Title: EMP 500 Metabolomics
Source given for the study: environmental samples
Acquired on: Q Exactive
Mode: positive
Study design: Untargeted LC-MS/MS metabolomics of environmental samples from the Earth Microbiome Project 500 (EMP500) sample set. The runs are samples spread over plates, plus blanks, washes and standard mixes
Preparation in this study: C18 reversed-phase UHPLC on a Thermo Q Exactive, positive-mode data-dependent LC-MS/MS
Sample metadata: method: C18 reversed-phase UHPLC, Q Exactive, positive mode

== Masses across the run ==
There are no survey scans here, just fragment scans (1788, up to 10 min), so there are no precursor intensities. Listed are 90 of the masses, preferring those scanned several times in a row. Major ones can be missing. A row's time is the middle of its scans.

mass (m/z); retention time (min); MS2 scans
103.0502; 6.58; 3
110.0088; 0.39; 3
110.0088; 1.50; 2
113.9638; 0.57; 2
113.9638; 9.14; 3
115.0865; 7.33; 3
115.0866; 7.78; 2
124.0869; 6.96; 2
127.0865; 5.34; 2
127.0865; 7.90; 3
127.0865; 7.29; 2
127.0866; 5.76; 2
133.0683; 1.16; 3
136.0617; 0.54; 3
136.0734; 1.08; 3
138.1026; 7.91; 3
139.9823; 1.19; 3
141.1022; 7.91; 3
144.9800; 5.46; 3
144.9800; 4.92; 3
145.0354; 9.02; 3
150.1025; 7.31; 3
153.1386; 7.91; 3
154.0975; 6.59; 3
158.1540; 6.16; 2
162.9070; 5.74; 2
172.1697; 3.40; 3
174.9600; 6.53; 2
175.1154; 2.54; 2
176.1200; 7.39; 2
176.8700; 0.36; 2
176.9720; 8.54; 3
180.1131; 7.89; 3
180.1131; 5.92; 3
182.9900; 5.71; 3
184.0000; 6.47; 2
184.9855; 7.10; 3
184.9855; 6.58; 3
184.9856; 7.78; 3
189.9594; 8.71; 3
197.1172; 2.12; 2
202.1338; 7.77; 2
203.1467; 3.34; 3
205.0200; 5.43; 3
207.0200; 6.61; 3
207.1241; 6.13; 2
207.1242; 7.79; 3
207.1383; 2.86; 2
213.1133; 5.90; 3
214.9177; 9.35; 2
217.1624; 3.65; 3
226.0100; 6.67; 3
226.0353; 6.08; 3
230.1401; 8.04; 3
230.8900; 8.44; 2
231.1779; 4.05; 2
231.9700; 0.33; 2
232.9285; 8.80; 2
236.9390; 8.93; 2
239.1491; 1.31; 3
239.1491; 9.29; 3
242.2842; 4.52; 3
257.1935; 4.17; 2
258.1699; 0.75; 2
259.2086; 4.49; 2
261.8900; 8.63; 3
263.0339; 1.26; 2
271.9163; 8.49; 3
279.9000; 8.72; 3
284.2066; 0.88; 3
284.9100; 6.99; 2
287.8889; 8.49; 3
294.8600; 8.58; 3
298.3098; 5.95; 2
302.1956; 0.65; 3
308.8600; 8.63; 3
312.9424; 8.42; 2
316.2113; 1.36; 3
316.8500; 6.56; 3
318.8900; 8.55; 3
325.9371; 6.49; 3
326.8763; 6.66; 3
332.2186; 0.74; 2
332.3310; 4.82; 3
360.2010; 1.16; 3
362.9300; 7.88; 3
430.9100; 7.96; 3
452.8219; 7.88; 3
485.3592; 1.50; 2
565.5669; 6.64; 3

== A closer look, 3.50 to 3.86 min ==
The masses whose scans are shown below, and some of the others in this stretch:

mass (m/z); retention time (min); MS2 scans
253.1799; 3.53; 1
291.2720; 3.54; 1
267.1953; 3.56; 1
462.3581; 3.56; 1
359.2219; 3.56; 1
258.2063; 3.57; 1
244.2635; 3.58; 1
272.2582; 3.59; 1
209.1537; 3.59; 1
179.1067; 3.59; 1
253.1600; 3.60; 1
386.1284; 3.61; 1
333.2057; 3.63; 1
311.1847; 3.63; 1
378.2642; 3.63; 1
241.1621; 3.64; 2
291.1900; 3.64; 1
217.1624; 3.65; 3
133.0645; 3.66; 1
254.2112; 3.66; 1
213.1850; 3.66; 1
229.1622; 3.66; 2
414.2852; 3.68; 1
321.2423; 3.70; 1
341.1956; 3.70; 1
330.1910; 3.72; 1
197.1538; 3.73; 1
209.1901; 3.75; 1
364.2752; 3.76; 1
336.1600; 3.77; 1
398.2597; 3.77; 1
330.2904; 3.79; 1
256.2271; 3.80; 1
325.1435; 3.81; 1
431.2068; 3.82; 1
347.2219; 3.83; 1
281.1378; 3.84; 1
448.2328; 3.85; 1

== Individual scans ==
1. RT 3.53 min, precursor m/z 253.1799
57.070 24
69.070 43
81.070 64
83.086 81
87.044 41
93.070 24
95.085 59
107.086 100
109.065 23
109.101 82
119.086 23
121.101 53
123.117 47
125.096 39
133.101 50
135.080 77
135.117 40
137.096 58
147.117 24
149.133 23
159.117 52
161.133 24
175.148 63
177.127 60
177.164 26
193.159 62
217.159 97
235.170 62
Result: The ion is C15H25O3+.
Peaks: m/z 235.170 C15H23O2+ (loss of H2O) | m/z 217.159 C15H21O+ (loss of 2 H2O) | m/z 193.159 C13H21O+ (loss of C2H4O2) | m/z 177.164 C13H21+ (loss of C2H4O3) | m/z 177.127 C12H17O+ (loss of C3H8O2) | m/z 175.148 C13H19+ (loss of C2H6O3) | m/z 161.133 C12H17+ (loss of C3H8O3) | m/z 159.117 C12H15+ | m/z 149.133 C11H17+ | m/z 147.117 C11H15+ | m/z 137.096 C9H13O+ | m/z 135.117 C10H15+ | m/z 135.080 C9H11O+ | m/z 133.101 C10H13+ | m/z 125.096 C8H13O+ | m/z 123.117 C9H15+ | m/z 121.101 C9H13+ | m/z 119.086 C9H11+ | m/z 109.101 C8H13+ | m/z 109.065 C7H9O+ | m/z 107.086 C8H11+ | m/z 95.085 C7H11+ | m/z 93.070 C7H9+ | m/z 87.044 C4H7O2+ | m/z 83.086 C6H11+ | m/z 81.070 C6H9+ | m/z 69.070 C5H9+ | m/z 57.070 C4H9+

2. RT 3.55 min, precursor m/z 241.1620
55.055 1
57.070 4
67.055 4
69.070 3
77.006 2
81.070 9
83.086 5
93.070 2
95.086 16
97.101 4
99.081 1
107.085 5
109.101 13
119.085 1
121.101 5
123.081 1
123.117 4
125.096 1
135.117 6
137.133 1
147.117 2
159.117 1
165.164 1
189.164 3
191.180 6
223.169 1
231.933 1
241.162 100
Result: Likely formula C14H24OS ([M+H]+, ion C14H25OS+).
Peaks: m/z 241.162 C14H25OS+ precursor | m/z 191.180 C14H23+ (loss of H2OS) | m/z 189.164 C14H21+ | m/z 165.164 C12H21+ (loss of C2H4OS) | m/z 159.117 C12H15+ | m/z 147.117 C11H15+ | m/z 137.133 C10H17+ | m/z 135.117 C10H15+ | m/z 125.096 C8H13O+ | m/z 123.117 C9H15+ | m/z 123.081 C8H11O+ | m/z 121.101 C9H13+ | m/z 119.085 C9H11+ | m/z 109.101 C8H13+ | m/z 107.085 C8H11+ | m/z 99.081 C6H11O+ | m/z 97.101 C7H13+ | m/z 95.086 C7H11+ | m/z 93.070 C7H9+ | m/z 83.086 C6H11+ | m/z 81.070 C6H9+ | m/z 77.006 C2H5OS+ | m/z 69.070 C5H9+ | m/z 67.055 C5H7+ | m/z 57.070 C4H9+ | m/z 55.055 C4H7+

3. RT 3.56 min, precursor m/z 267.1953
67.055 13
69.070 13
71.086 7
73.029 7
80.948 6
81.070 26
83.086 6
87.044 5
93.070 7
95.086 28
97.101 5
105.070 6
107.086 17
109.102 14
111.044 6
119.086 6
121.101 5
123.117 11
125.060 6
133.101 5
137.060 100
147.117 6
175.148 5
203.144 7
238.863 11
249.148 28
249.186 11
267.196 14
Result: The ion is C16H27O3+.
Peaks: m/z 267.196 C16H27O3+ precursor | m/z 249.186 C16H25O2+ (loss of H2O) | m/z 203.144 C14H19O+ | m/z 175.148 C13H19+ (loss of C3H8O3) | m/z 147.117 C11H15+ | m/z 137.060 C8H9O2+ | m/z 133.101 C10H13+ | m/z 125.060 C7H9O2+ | m/z 123.117 C9H15+ | m/z 121.101 C9H13+ | m/z 119.086 C9H11+ | m/z 111.044 C6H7O2+ | m/z 109.102 C8H13+ | m/z 107.086 C8H11+ | m/z 105.070 C8H9+ | m/z 97.101 C7H13+ | m/z 95.086 C7H11+ | m/z 93.070 C7H9+ | m/z 87.044 C4H7O2+ | m/z 83.086 C6H11+ | m/z 81.070 C6H9+ | m/z 73.029 C3H5O2+ | m/z 71.086 C5H11+ | m/z 69.070 C5H9+ | m/z 67.055 C5H7+

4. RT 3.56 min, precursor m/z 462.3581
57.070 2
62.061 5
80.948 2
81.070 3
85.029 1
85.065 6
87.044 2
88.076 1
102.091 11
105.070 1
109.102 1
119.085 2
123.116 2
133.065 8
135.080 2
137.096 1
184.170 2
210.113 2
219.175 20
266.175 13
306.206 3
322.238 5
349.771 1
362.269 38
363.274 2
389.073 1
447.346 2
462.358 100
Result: Likely formula C28H47NO4 ([M+H]+, ion C28H48NO4+).
Peaks: m/z 462.358 C28H48NO4+ precursor | m/z 362.269 C22H36NO3+ | m/z 322.238 C19H32NO3+ | m/z 306.206 C18H28NO3+ | m/z 266.175 C15H24NO3+ | m/z 219.175 C15H23O+ | m/z 210.113 C11H16NO3+ | m/z 184.170 C11H22NO+ | m/z 135.080 C9H11O+ | m/z 133.065 C9H9O+ | m/z 123.116 C9H15+ | m/z 119.085 C9H11+ | m/z 102.091 C5H12NO+ | m/z 87.044 C4H7O2+ | m/z 85.065 C5H9O+ | m/z 81.070 C6H9+ | m/z 62.061 C2H8NO+ | m/z 57.070 C4H9+
Candidates for C28H47NO4 [M+H]+, with the chance of each: 0.18 CC(C)(C)c1cc(CCC(=O)OCCN2C(C)(C)CC(O)CC2(C)C)cc(C(C)(C)C)c1O (in silico) | 0.06 CC(C)(C)c1cc(CCC(=O)OC2CC(C)(C)N(CCO)C(C)(C)C2)cc(C(C)(C)C)c1O | 0.05 CCCCc1cc(CCC(=O)OCCN2C(C)(C)CC(O)CC2(C)C)cc(CCCC)c1O | 0.71 other

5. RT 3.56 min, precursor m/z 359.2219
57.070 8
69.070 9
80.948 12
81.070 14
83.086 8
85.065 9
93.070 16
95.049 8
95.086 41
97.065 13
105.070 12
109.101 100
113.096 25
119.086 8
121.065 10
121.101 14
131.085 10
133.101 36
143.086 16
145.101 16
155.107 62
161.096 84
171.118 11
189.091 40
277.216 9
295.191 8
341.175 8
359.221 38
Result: The ion is C22H31O4+.
Peaks: m/z 359.221 C22H31O4+ precursor | m/z 295.191 C17H27O4+ (loss of C5H4) | m/z 277.216 C18H29O2+ (loss of C4H2O2) | m/z 189.091 C12H13O2+ | m/z 171.118 C13H15+ | m/z 161.096 C11H13O+ | m/z 155.107 C9H15O2+ | m/z 145.101 C11H13+ | m/z 143.086 C11H11+ | m/z 133.101 C10H13+ | m/z 131.085 C10H11+ | m/z 121.101 C9H13+ | m/z 121.065 C8H9O+ | m/z 119.086 C9H11+ | m/z 113.096 C7H13O+ | m/z 109.101 C8H13+ | m/z 105.070 C8H9+ | m/z 97.065 C6H9O+ | m/z 95.086 C7H11+ | m/z 95.049 C6H7O+ | m/z 93.070 C7H9+ | m/z 85.065 C5H9O+ | m/z 83.086 C6H11+ | m/z 81.070 C6H9+ | m/z 69.070 C5H9+ | m/z 57.070 C4H9+

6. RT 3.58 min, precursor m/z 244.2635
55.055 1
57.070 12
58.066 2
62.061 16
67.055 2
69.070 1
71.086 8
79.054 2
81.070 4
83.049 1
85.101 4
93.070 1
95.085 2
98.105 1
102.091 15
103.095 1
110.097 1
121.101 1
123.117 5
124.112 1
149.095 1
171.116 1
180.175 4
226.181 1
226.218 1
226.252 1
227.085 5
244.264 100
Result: Likely formula C15H33NO ([M+H]+, ion C15H34NO+).
Peaks: m/z 244.264 C15H34NO+ precursor | m/z 226.252 C15H32N+ (loss of H2O) | m/z 123.117 C9H15+ | m/z 102.091 C5H12NO+ | m/z 95.085 C7H11+ | m/z 85.101 C6H13+ | m/z 81.070 C6H9+ | m/z 71.086 C5H11+ | m/z 69.070 C5H9+ | m/z 67.055 C5H7+ | m/z 62.061 C2H8NO+ | m/z 58.066 C3H8N+ | m/z 57.070 C4H9+ | m/z 55.055 C4H7+
Candidates for C15H33NO [M+H]+, with the chance of each: 0.42 2-(tridecan-2-ylamino)ethanol, CCCCCCCCCCCC(C)NCCO | 0.06 1-(tridecan-2-ylamino)ethanol, CCCCCCCCCCCC(C)NC(C)O | 0.52 other

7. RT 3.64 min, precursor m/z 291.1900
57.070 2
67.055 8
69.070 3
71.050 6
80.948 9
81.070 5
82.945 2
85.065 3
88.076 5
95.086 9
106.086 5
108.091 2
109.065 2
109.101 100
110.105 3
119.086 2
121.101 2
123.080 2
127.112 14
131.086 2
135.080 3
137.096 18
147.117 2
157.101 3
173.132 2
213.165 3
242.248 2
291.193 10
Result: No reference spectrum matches. Formula candidates: C13H27N2O5+ 0.74. Top candidate: [M+H]+ of C13H26N2O5. Under C13H27N2O5+: assigned ions: 137.096 C9H13O+, 127.112 C8H15O+, 109.101 C8H13+, 106.086 C4H12NO2+, 95.086 C7H11+, 88.076 C4H10NO+, 81.070 C6H9+, 71.050 C4H7O+, 67.055 C5H7+.

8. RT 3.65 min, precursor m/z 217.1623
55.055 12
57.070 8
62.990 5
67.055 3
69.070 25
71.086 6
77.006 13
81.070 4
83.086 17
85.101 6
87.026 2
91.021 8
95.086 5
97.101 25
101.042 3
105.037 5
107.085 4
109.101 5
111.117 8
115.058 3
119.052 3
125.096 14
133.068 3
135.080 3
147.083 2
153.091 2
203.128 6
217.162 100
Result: Likely formula C12H24OS ([M+H]+, ion C12H25OS+).
Peaks: m/z 217.162 C12H25OS+ precursor | m/z 147.083 C7H15OS+ (loss of C5H10) | m/z 133.068 C6H13OS+ (loss of C6H12) | m/z 125.096 C8H13O+ | m/z 119.052 C5H11OS+ (loss of C7H14) | m/z 115.058 C6H11S+ | m/z 111.117 C8H15+ | m/z 109.101 C8H13+ | m/z 107.085 C8H11+ | m/z 105.037 C4H9OS+ | m/z 101.042 C5H9S+ | m/z 97.101 C7H13+ | m/z 95.086 C7H11+ | m/z 91.021 C3H7OS+ | m/z 87.026 C4H7S+ | m/z 85.101 C6H13+ | m/z 83.086 C6H11+ | m/z 81.070 C6H9+ | m/z 77.006 C2H5OS+ | m/z 71.086 C5H11+ | m/z 69.070 C5H9+ | m/z 67.055 C5H7+ | m/z 62.990 CH3OS+ | m/z 57.070 C4H9+ | m/z 55.055 C4H7+
Candidates for C12H24OS [M+H]+, with the chance of each: 0.10 CCCCCCCCCCCC=S=O (in silico) | 0.90 other

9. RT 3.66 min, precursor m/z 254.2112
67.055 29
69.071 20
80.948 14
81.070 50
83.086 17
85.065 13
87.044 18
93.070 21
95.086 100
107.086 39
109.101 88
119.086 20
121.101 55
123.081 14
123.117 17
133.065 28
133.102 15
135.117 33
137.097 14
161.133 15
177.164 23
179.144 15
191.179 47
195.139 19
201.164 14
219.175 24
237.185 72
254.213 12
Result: The ion is C15H28NO2+.
Peaks: m/z 254.213 C15H28NO2+ precursor | m/z 237.185 C15H25O2+ (loss of NH3) | m/z 219.175 C15H23O+ (loss of H2O + NH3) | m/z 201.164 C15H21+ (loss of 2 H2O + NH3) | m/z 195.139 C12H19O2+ (loss of C3H9N) | m/z 191.179 C14H23+ (loss of CH5NO2) | m/z 179.144 C12H19O+ (loss of C3H9NO) | m/z 177.164 C13H21+ (loss of C2H7NO2) | m/z 161.133 C12H17+ | m/z 137.097 C9H13O+ | m/z 135.117 C10H15+ | m/z 133.102 C10H13+ | m/z 133.065 C9H9O+ | m/z 123.117 C9H15+ | m/z 123.081 C8H11O+ | m/z 121.101 C9H13+ | m/z 119.086 C9H11+ | m/z 109.101 C8H13+ | m/z 107.086 C8H11+ | m/z 95.086 C7H11+ | m/z 93.070 C7H9+ | m/z 87.044 C4H7O2+ | m/z 85.065 C5H9O+ | m/z 83.086 C6H11+ | m/z 81.070 C6H9+ | m/z 69.071 C5H9+ | m/z 67.055 C5H7+

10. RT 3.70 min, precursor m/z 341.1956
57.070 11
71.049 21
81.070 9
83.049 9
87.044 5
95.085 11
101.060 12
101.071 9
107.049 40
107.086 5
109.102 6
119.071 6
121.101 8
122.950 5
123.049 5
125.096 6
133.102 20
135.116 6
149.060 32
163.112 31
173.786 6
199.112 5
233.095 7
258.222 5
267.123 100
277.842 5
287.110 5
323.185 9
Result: The ion is C18H29O6+. Likely class: Benzene and substituted derivatives.
Peaks: m/z 323.185 C18H27O5+ (loss of H2O) | m/z 267.123 C14H19O5+ (loss of C4H10O) | m/z 163.112 C11H15O+ | m/z 149.060 C9H9O2+ | m/z 135.116 C10H15+ | m/z 133.102 C10H13+ | m/z 125.096 C8H13O+ | m/z 121.101 C9H13+ | m/z 119.071 C5H11O3+ | m/z 109.102 C8H13+ | m/z 107.086 C8H11+ | m/z 107.049 C7H7O+ | m/z 101.060 C5H9O2+ | m/z 95.085 C7H11+ | m/z 87.044 C4H7O2+ | m/z 83.049 C5H7O+ | m/z 81.070 C6H9+ | m/z 71.049 C4H7O+ | m/z 57.070 C4H9+

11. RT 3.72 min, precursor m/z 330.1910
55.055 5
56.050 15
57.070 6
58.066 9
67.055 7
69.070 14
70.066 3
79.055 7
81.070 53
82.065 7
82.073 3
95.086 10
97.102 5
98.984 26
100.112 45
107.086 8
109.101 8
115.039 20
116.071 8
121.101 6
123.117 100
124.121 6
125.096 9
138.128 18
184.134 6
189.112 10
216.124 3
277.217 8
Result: Likely formula C16H27NO6 ([M+H]+, ion C16H28NO6+). Likely class: Fatty Acyls.
Peaks: m/z 189.112 C9H17O4+ | m/z 184.134 C10H18NO2+ | m/z 138.128 C9H16N+ | m/z 125.096 C8H13O+ | m/z 123.117 C9H15+ | m/z 121.101 C9H13+ | m/z 116.071 C5H10NO2+ | m/z 115.039 C5H7O3+ | m/z 109.101 C8H13+ | m/z 107.086 C8H11+ | m/z 100.112 C6H14N+ | m/z 97.102 C7H13+ | m/z 95.086 C7H11+ | m/z 82.065 C5H8N+ | m/z 81.070 C6H9+ | m/z 79.055 C6H7+ | m/z 69.070 C5H9+ | m/z 67.055 C5H7+ | m/z 58.066 C3H8N+ | m/z 57.070 C4H9+ | m/z 56.050 C3H6N+ | m/z 55.055 C4H7+

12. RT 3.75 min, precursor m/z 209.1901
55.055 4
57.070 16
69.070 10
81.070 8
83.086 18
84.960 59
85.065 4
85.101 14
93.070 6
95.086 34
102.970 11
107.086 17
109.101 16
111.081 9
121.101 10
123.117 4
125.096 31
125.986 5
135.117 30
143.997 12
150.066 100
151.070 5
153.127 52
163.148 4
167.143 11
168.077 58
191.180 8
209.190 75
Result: The ion is C14H25O+.
Peaks: m/z 209.190 C14H25O+ precursor | m/z 191.180 C14H23+ (loss of H2O) | m/z 167.143 C11H19O+ (loss of C3H6) | m/z 163.148 C12H19+ (loss of C2H6O) | m/z 153.127 C10H17O+ (loss of C4H8) | m/z 135.117 C10H15+ (loss of C4H10O) | m/z 125.096 C8H13O+ (loss of C6H12) | m/z 123.117 C9H15+ (loss of C5H10O) | m/z 121.101 C9H13+ (loss of C5H12O) | m/z 111.081 C7H11O+ (loss of C7H14) | m/z 109.101 C8H13+ | m/z 107.086 C8H11+ | m/z 95.086 C7H11+ | m/z 93.070 C7H9+ | m/z 85.101 C6H13+ | m/z 85.065 C5H9O+ | m/z 83.086 C6H11+ | m/z 81.070 C6H9+ | m/z 69.070 C5H9+ | m/z 57.070 C4H9+ | m/z 55.055 C4H7+
Candidates for C14H26O2 [M+H-H2O]+, with the chance of each: 0.29 2,4,7,9-Tetramethyl-5-decyne-4,7-diol, CC(C)CC(C)(O)C#CC(C)(O)CC(C)C | 0.71 other

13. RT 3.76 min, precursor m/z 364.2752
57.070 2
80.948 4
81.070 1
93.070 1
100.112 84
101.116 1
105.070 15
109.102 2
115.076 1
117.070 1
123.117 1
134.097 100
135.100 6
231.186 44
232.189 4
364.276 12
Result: Best ion formula, uncertain: C24H34N3+.
Peaks: m/z 364.276 C24H34N3+ precursor | m/z 231.186 C15H23N2+ | m/z 134.097 C9H12N+ | m/z 105.070 C8H9+ | m/z 100.112 C6H14N+
Candidates for C24H33N3 [M+H]+, with the chance of each: 0.15 CN(C)c1cccc(CN2CCC(CN3CCc4ccccc4C3)CC2)c1 | 0.85 other

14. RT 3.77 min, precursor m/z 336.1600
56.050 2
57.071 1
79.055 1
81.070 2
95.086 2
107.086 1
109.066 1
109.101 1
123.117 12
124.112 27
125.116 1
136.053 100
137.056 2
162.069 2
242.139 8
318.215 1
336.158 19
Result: Level 4: C21H22NO3+.
Peaks: m/z 336.158 C21H22NO3+ precursor | m/z 136.053 C8H8O2+• | m/z 124.112 C8H14N+ | m/z 123.117 C9H15+

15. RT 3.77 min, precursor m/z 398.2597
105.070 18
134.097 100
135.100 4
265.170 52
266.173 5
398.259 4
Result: Best ion formula, uncertain: C27H32N3+.
Peaks: m/z 398.259 C27H32N3+ precursor | m/z 265.170 C18H21N2+ | m/z 134.097 C9H12N+ | m/z 105.070 C8H9+

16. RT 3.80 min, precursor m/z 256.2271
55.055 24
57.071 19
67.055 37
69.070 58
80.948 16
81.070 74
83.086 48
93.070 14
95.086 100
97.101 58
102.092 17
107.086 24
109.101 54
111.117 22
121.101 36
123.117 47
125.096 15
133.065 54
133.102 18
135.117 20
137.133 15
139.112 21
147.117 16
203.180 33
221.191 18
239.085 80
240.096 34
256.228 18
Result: The ion is C15H30NO2+.
Peaks: m/z 256.228 C15H30NO2+ precursor | m/z 221.191 C15H25O+ (loss of H2O + NH3) | m/z 203.180 C15H23+ (loss of 2 H2O + NH3) | m/z 139.112 C9H15O+ | m/z 137.133 C10H17+ | m/z 135.117 C10H15+ | m/z 133.102 C10H13+ | m/z 125.096 C8H13O+ | m/z 123.117 C9H15+ | m/z 121.101 C9H13+ | m/z 111.117 C8H15+ | m/z 109.101 C8H13+ | m/z 107.086 C8H11+ | m/z 97.101 C7H13+ | m/z 95.086 C7H11+ | m/z 93.070 C7H9+ | m/z 83.086 C6H11+ | m/z 81.070 C6H9+ | m/z 69.070 C5H9+ | m/z 67.055 C5H7+ | m/z 57.071 C4H9+ | m/z 55.055 C4H7+

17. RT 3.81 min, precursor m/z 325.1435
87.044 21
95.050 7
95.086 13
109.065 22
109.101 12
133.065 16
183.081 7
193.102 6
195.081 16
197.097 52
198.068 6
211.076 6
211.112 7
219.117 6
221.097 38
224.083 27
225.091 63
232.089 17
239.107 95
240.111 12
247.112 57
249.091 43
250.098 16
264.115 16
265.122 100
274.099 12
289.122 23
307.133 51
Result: The ion is C20H21O4+.
Peaks: m/z 307.133 C20H19O3+ (loss of H2O) | m/z 289.122 C20H17O2+ (loss of 2 H2O) | m/z 274.099 C19H14O2+• | m/z 265.122 C18H17O2+ (loss of C2H4O2) | m/z 264.115 C18H16O2+• | m/z 250.098 C17H14O2+• | m/z 249.091 C17H13O2+ (loss of C3H8O2) | m/z 247.112 C18H15O+ (loss of C2H6O3) | m/z 239.107 C16H15O2+ (loss of C4H6O2) | m/z 232.089 C17H12O+• | m/z 225.091 C15H13O2+ | m/z 224.083 C15H12O2+• | m/z 221.097 C16H13O+ | m/z 219.117 C17H15+ | m/z 211.112 C15H15O+ | m/z 211.076 C14H11O2+ | m/z 197.097 C14H13O+ | m/z 195.081 C14H11O+ | m/z 193.102 C15H13+ | m/z 183.081 C13H11O+ | m/z 133.065 C9H9O+ | m/z 109.101 C8H13+ | m/z 109.065 C7H9O+ | m/z 95.086 C7H11+ | m/z 95.050 C6H7O+ | m/z 87.044 C4H7O2+

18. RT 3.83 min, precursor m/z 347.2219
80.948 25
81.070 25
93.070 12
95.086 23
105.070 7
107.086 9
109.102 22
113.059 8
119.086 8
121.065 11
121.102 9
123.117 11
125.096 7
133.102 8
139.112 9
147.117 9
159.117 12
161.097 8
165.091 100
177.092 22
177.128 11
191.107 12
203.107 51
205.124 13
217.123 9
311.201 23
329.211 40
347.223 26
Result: Likely formula C21H30O4 ([M+H]+, ion C21H31O4+).
Peaks: m/z 347.223 C21H31O4+ precursor | m/z 329.211 C21H29O3+ (loss of H2O) | m/z 311.201 C21H27O2+ (loss of 2 H2O) | m/z 217.123 C14H17O2+ | m/z 205.124 C13H17O2+ | m/z 203.107 C13H15O2+ | m/z 191.107 C12H15O2+ | m/z 177.128 C12H17O+ | m/z 177.092 C11H13O2+ | m/z 165.091 C10H13O2+ | m/z 161.097 C11H13O+ | m/z 159.117 C12H15+ | m/z 147.117 C11H15+ | m/z 139.112 C9H15O+ | m/z 133.102 C10H13+ | m/z 125.096 C8H13O+ | m/z 123.117 C9H15+ | m/z 121.102 C9H13+ | m/z 121.065 C8H9O+ | m/z 119.086 C9H11+ | m/z 113.059 C6H9O2+ | m/z 109.102 C8H13+ | m/z 107.086 C8H11+ | m/z 105.070 C8H9+ | m/z 95.086 C7H11+ | m/z 93.070 C7H9+ | m/z 81.070 C6H9+
Candidates for C21H30O4 [M+H]+, with the chance of each: 0.13 Cc1c(C)c2c(c(C)c1O)C=CC(C)(CCCC(C)CCC(=O)O)O2 (in silico) | 0.87 other

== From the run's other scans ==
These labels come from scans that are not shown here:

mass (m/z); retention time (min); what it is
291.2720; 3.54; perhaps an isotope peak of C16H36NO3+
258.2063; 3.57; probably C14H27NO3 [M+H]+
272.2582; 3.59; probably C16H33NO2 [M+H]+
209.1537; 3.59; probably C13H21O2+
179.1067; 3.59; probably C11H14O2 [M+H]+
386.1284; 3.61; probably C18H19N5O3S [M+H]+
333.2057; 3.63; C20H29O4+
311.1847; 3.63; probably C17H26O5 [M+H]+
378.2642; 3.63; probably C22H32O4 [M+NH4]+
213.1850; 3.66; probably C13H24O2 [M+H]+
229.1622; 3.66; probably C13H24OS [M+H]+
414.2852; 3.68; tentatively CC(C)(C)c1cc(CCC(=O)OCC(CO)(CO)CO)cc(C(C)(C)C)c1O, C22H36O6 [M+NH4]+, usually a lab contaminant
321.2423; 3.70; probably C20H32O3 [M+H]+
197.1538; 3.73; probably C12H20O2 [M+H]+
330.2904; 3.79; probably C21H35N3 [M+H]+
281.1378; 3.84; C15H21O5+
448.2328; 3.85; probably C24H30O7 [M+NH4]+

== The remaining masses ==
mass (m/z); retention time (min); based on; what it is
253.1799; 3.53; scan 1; C15H25O3+
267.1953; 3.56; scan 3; C16H27O3+
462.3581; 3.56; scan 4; probably C28H47NO4 [M+H]+
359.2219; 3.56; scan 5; C22H31O4+
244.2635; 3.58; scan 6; probably C15H33NO [M+H]+
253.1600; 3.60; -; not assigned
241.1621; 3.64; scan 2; probably C14H24OS [M+H]+
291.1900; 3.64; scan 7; not assigned
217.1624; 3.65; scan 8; probably C12H24OS [M+H]+
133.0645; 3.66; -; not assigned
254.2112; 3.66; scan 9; C15H28NO2+
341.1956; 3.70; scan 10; C18H29O6+
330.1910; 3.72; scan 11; probably C16H27NO6 [M+H]+
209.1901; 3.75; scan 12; C14H25O+
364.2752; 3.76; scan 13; tentatively C24H34N3+
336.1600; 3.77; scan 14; C21H22NO3+
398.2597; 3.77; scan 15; tentatively C27H32N3+
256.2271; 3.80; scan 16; C15H30NO2+
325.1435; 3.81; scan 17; C20H21O4+
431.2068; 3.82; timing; probably [M+H]+ of the molecule that gives 448.2328 (C24H30O7)
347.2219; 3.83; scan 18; probably C21H30O4 [M+H]+

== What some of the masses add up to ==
- At 3.85 min, 2 masses probably come from one molecule, C24H30O7: 448.2328 [M+NH4]+ and 431.2068 [M+H]+.